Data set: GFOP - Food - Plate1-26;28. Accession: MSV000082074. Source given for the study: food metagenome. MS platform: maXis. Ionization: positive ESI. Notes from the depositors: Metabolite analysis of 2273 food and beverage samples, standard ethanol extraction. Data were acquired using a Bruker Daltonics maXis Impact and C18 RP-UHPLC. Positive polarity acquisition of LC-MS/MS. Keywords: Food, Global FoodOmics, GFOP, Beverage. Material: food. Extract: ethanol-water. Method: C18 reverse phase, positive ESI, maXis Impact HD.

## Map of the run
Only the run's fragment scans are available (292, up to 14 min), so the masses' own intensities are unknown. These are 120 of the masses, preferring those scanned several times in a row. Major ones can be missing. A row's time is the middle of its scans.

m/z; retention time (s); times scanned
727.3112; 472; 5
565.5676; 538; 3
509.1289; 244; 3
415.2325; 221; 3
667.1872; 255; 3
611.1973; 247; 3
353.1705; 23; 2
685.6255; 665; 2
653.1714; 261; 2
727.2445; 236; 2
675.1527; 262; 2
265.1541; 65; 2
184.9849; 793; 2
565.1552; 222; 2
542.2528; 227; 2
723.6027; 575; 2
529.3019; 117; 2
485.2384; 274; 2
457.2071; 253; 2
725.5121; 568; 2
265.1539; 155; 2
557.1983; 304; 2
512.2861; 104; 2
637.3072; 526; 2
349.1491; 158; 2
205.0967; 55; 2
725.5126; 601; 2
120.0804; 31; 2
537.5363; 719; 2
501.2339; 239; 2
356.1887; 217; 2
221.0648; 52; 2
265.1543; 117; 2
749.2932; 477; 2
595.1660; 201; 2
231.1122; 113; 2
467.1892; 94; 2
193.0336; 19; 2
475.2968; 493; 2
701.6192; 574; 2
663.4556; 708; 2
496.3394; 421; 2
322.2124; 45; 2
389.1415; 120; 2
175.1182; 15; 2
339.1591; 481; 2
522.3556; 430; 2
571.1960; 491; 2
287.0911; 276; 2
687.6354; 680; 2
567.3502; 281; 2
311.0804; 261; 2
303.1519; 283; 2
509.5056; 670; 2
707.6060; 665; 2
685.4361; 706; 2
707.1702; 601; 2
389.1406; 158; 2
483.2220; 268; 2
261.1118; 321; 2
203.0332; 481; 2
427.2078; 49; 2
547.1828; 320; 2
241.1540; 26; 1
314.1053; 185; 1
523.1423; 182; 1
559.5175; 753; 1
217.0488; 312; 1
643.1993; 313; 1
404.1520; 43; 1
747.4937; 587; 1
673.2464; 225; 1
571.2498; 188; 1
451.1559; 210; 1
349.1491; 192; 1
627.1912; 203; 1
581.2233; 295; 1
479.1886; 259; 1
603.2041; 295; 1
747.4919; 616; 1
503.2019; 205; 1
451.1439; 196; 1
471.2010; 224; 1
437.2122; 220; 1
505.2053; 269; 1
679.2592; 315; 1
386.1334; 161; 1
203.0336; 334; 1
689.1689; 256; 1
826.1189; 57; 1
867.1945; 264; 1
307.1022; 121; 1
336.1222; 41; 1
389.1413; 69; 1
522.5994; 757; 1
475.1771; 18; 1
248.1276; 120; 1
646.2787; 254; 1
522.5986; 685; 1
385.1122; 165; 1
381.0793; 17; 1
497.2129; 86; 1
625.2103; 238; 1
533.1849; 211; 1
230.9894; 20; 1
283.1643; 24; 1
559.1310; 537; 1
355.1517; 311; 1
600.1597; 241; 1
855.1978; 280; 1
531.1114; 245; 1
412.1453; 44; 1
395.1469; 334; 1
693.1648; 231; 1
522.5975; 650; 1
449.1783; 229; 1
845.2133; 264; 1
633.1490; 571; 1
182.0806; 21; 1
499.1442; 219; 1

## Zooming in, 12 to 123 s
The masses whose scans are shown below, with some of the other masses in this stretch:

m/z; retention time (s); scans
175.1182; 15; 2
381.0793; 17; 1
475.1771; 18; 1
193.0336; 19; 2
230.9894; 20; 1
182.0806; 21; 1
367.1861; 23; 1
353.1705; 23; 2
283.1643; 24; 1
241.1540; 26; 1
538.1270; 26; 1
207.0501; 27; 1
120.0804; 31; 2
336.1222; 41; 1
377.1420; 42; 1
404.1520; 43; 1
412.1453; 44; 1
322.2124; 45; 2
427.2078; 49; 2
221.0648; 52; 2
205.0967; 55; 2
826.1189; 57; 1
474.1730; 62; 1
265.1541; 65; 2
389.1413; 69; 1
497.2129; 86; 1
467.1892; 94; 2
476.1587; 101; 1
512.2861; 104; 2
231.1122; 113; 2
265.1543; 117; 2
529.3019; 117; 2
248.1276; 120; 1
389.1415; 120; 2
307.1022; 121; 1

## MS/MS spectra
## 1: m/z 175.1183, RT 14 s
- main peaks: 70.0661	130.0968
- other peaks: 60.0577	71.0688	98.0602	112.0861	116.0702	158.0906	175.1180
[M+H]+, C6H14N4O2, N=C(N)NCCCC(N)C(=O)O, Arginine [level 2]

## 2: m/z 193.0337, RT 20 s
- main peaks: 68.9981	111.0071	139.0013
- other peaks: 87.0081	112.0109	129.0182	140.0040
[M+H]+ of Citric acid (C6H8O7); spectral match. O=C(O)CC(O)(CC(=O)O)C(=O)O

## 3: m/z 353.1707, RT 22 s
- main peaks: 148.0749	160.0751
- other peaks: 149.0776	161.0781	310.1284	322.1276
Mass differences fit CH5N to 322.1276. [M+H]+ of C17H24N2O6; a weak lead is CNCCc1c[nH]c2ccc(OC3OC(CO)C(O)C(O)C3O)cc12 or something close to it. (p = 0.64) Class: Organooxygen compounds.

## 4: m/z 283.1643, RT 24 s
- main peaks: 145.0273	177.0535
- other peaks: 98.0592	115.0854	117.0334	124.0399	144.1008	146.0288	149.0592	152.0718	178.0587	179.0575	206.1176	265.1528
Low-mass fragments fit 124.0399 C6H6NO2+. Tentative formulas, best first: C14H23N2O4+, score 0.83. Top candidate: [M+H]+ of C14H22N2O4.

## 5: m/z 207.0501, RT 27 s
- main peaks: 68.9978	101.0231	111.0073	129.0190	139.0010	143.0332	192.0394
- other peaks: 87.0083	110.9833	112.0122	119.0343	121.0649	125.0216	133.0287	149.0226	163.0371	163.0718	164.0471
The ion is C7H11O7+. Another ion of the same compound would help confirm this. (p = 0.98)

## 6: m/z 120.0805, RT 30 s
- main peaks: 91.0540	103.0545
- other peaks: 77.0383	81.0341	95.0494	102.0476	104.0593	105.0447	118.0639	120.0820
The ion is C8H10N+. (p = 1.00)

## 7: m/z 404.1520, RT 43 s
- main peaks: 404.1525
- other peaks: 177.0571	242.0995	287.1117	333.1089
Ion C15H27NNaO10+, likely [M+Na]+ of C15H27NO10; structure open. (p = 0.93).
Structure candidates for C15H27NO10 [M+Na]+, most likely first: CC(C)(COC1OC(CO)C(O)C(O)C1O)C(O)C(=O)NCCC(=O)O 0.19 | something else 0.81

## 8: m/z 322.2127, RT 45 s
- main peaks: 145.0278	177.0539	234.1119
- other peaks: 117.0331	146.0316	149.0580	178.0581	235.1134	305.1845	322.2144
Ion C17H28N3O3+, likely [M+H]+ of C17H27N3O3; structure open. (p = 0.98).
Structure candidates for C17H27N3O3 [M+H]+, most likely first: COc1cc(C=CC(=O)NCCCCNCCCN)ccc1O 0.36 | COc1cc(C=CC(=O)NCCCNCCCCN)ccc1O (in silico) 0.13 | something else 0.51

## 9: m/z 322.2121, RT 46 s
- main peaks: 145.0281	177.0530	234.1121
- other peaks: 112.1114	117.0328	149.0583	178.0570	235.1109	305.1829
Ion C17H28N3O3+, likely [M+H]+ of C17H27N3O3; structure open. (p = 0.98).
Structure candidates for C17H27N3O3 [M+H]+, most likely first: COc1cc(C=CC(=O)NCCCCNCCCN)ccc1O 0.36 | COc1cc(C=CC(=O)NCCCNCCCCN)ccc1O (in silico) 0.13 | something else 0.51

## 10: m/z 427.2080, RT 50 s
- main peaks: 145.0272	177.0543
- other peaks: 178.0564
Ion C20H31N2O8+, likely [M+H]+ of C20H30N2O8; structure open. (p = 0.94).
Structure candidates for C20H30N2O8 [M+H]+, most likely first: COc1cc(C=CC(=O)NCCCCNCC(=O)C(O)C(O)C(O)CO)ccc1O (in silico) 0.21 | something else 0.79

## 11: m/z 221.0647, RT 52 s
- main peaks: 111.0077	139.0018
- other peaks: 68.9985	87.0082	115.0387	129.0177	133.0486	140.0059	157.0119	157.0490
Ion C8H13O7+, likely [M+H]+ of C8H12O7; structure open. (p = 1.00).
Structure candidates for C8H12O7 [M+H]+, most likely first: 2-(2-ethoxy-2-oxoethyl)-2-hydroxybutanedioic acid, CCOC(=O)CC(O)(CC(=O)O)C(=O)O 0.40 | Citronensauredimethylester, COC(=O)CC(O)(CC(=O)OC)C(=O)O 0.04 | 3-ethoxycarbonyl-3-hydroxypentanedioic acid, CCOC(=O)C(O)(CC(=O)O)CC(=O)O 0.03 | something else 0.53

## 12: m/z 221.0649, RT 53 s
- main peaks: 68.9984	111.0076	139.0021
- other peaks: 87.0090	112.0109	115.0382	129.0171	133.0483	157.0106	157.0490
Ion C8H13O7+, likely [M+H]+ of C8H12O7; structure open. (p = 1.00).
Structure candidates for C8H12O7 [M+H]+, most likely first: 2-(2-ethoxy-2-oxoethyl)-2-hydroxybutanedioic acid, CCOC(=O)CC(O)(CC(=O)O)C(=O)O 0.40 | Citronensauredimethylester, COC(=O)CC(O)(CC(=O)OC)C(=O)O 0.04 | 3-ethoxycarbonyl-3-hydroxypentanedioic acid, CCOC(=O)C(O)(CC(=O)O)CC(=O)O 0.03 | something else 0.53

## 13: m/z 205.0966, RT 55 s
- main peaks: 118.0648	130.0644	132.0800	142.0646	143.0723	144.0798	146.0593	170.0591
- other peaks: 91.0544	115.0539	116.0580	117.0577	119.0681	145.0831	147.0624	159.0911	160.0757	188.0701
Level 2: Tryptophan | C11H12N2O2 | [M+H]+ | O=C(O)C(N)Cc1c[nH]c2ccccc12

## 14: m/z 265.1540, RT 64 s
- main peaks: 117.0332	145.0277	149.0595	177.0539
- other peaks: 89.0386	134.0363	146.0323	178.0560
C14H20N2O3, seen as [M+H]+. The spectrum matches Feruloylputrescine, COc1cc(C=CC(=O)NCCCCN)ccc1O (MSI level 2).

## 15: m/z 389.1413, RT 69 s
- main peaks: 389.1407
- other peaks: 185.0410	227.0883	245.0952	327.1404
Ion C15H26NaO10+, likely [M+Na]+ of C15H26O10; structure open. (p = 0.97).
Structure candidates for C15H26O10 [M+Na]+, most likely first: CC(C)OC1OC(COC(=O)CC(C)(O)CC(=O)O)C(O)C(O)C1O 0.12 | CC(C)OC1OC(CO)C(OC(=O)CC(C)(O)CC(=O)O)C(O)C1O 0.12 | something else 0.76

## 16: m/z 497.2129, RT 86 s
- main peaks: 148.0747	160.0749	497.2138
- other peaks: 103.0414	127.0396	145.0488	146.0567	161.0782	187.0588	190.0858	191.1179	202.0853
The ion is C23H33N2O10+. (p = 0.98) Class: Saccharolipids.

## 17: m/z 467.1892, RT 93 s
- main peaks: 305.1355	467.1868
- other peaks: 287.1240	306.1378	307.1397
Ion C21H32NaO10+, likely [M+Na]+ of C21H32O10; structure open. (p = 0.98)

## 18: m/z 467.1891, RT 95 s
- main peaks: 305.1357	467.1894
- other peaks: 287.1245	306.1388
Ion C21H32NaO10+, likely [M+Na]+ of C21H32O10; structure open. (p = 0.98)

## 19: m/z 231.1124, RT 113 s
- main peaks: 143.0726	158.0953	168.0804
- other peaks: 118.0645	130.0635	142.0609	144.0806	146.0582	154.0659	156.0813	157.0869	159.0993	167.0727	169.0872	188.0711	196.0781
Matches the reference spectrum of Tetrahydroharman-3-carboxylic acid. Formula C13H14N2O2, ion [M+H]+, structure CC1NC(C(=O)O)Cc2c1[nH]c1ccccc21.

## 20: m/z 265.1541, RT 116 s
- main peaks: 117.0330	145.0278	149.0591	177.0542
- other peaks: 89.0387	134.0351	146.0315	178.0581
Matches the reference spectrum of Feruloylputrescine. Formula C14H20N2O3, ion [M+H]+, structure COc1cc(C=CC(=O)NCCCCN)ccc1O.

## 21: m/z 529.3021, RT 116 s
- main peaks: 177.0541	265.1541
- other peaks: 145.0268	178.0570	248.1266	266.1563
Comes out with scan 20, and together they fit one molecule, C14H20N2O3, as [M+H]+ there and [2M+H]+ here. The ion is then C28H41N4O6+.

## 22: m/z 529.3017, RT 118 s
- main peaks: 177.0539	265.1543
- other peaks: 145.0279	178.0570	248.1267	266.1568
Elutes with scan 20, and the two masses fit one molecule, C14H20N2O3, as [M+H]+ there and [2M+H]+ here. So this ion is probably C28H41N4O6+.

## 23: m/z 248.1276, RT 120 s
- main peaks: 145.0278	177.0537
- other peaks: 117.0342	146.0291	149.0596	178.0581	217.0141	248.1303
The ion is C14H18NO3+. (p = 1.00)

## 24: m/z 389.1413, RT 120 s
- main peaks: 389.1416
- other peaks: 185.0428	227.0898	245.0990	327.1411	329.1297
Ion C15H26NaO10+, likely [M+Na]+ of C15H26O10; structure open. (p = 0.96).
Structure candidates for C15H26O10 [M+Na]+, most likely first: CC(C)OC1OC(COC(=O)CC(C)(O)CC(=O)O)C(O)C(O)C1O 0.17 | CC(C)OC1OC(CO)C(OC(=O)CC(C)(O)CC(=O)O)C(O)C1O 0.17 | something else 0.66

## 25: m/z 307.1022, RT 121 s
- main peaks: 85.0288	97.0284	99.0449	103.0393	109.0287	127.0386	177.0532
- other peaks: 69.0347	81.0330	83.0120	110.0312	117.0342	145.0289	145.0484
The ion is C12H19O9+. (p = 1.00)

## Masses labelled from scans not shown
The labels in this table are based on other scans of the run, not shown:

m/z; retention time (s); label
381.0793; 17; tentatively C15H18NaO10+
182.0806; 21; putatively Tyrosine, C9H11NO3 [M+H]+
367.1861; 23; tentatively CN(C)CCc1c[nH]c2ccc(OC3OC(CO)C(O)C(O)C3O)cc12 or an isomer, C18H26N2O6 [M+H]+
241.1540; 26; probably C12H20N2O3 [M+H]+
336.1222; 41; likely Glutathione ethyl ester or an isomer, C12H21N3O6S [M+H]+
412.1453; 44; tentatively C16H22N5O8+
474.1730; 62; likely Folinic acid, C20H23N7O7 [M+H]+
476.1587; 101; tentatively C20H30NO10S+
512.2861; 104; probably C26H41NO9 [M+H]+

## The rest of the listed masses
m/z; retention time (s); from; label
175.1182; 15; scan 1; putatively Arginine, C6H14N4O2 [M+H]+
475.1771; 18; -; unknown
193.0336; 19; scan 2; putatively Citric acid, C6H8O7 [M+H]+
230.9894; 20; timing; probably [M+K]+ of the molecule that gives 193.0336 (putatively Citric acid)
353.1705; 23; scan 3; tentatively CNCCc1c[nH]c2ccc(OC3OC(CO)C(O)C(O)C3O)cc12 or an isomer, C17H24N2O6 [M+H]+
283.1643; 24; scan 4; unknown
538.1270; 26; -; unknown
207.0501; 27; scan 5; probably C7H11O7+
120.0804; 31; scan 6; C8H10N+
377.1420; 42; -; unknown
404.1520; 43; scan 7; probably C15H27NO10 [M+Na]+
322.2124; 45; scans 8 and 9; probably C17H27N3O3 [M+H]+
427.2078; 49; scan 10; probably C20H30N2O8 [M+H]+
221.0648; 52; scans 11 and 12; probably C8H12O7 [M+H]+
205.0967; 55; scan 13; putatively Tryptophan, C11H12N2O2 [M+H]+
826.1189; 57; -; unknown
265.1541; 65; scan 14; putatively Feruloylputrescine, C14H20N2O3 [M+H]+
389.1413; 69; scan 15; probably C15H26O10 [M+Na]+
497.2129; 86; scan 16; C23H33N2O10+
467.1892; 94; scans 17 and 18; probably C21H32O10 [M+Na]+
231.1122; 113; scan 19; putatively Tetrahydroharman-3-carboxylic acid, C13H14N2O2 [M+H]+
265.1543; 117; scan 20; putatively Feruloylputrescine, C14H20N2O3 [M+H]+
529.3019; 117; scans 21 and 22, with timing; probably [2M+H]+ of the molecule that gives 265.1543 (putatively Feruloylputrescine)
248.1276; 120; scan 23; C14H18NO3+
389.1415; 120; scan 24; probably C15H26O10 [M+Na]+
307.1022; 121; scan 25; C12H19O9+

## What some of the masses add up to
- At 19 s, 2 masses probably come from one molecule, putatively Citric acid (C6H8O7): 193.0336 [M+H]+ and 230.9894 [M+K]+.
- At 117 s, 2 masses probably come from one molecule, putatively Feruloylputrescine (C14H20N2O3): 265.1543 [M+H]+ and 529.3019 [2M+H]+.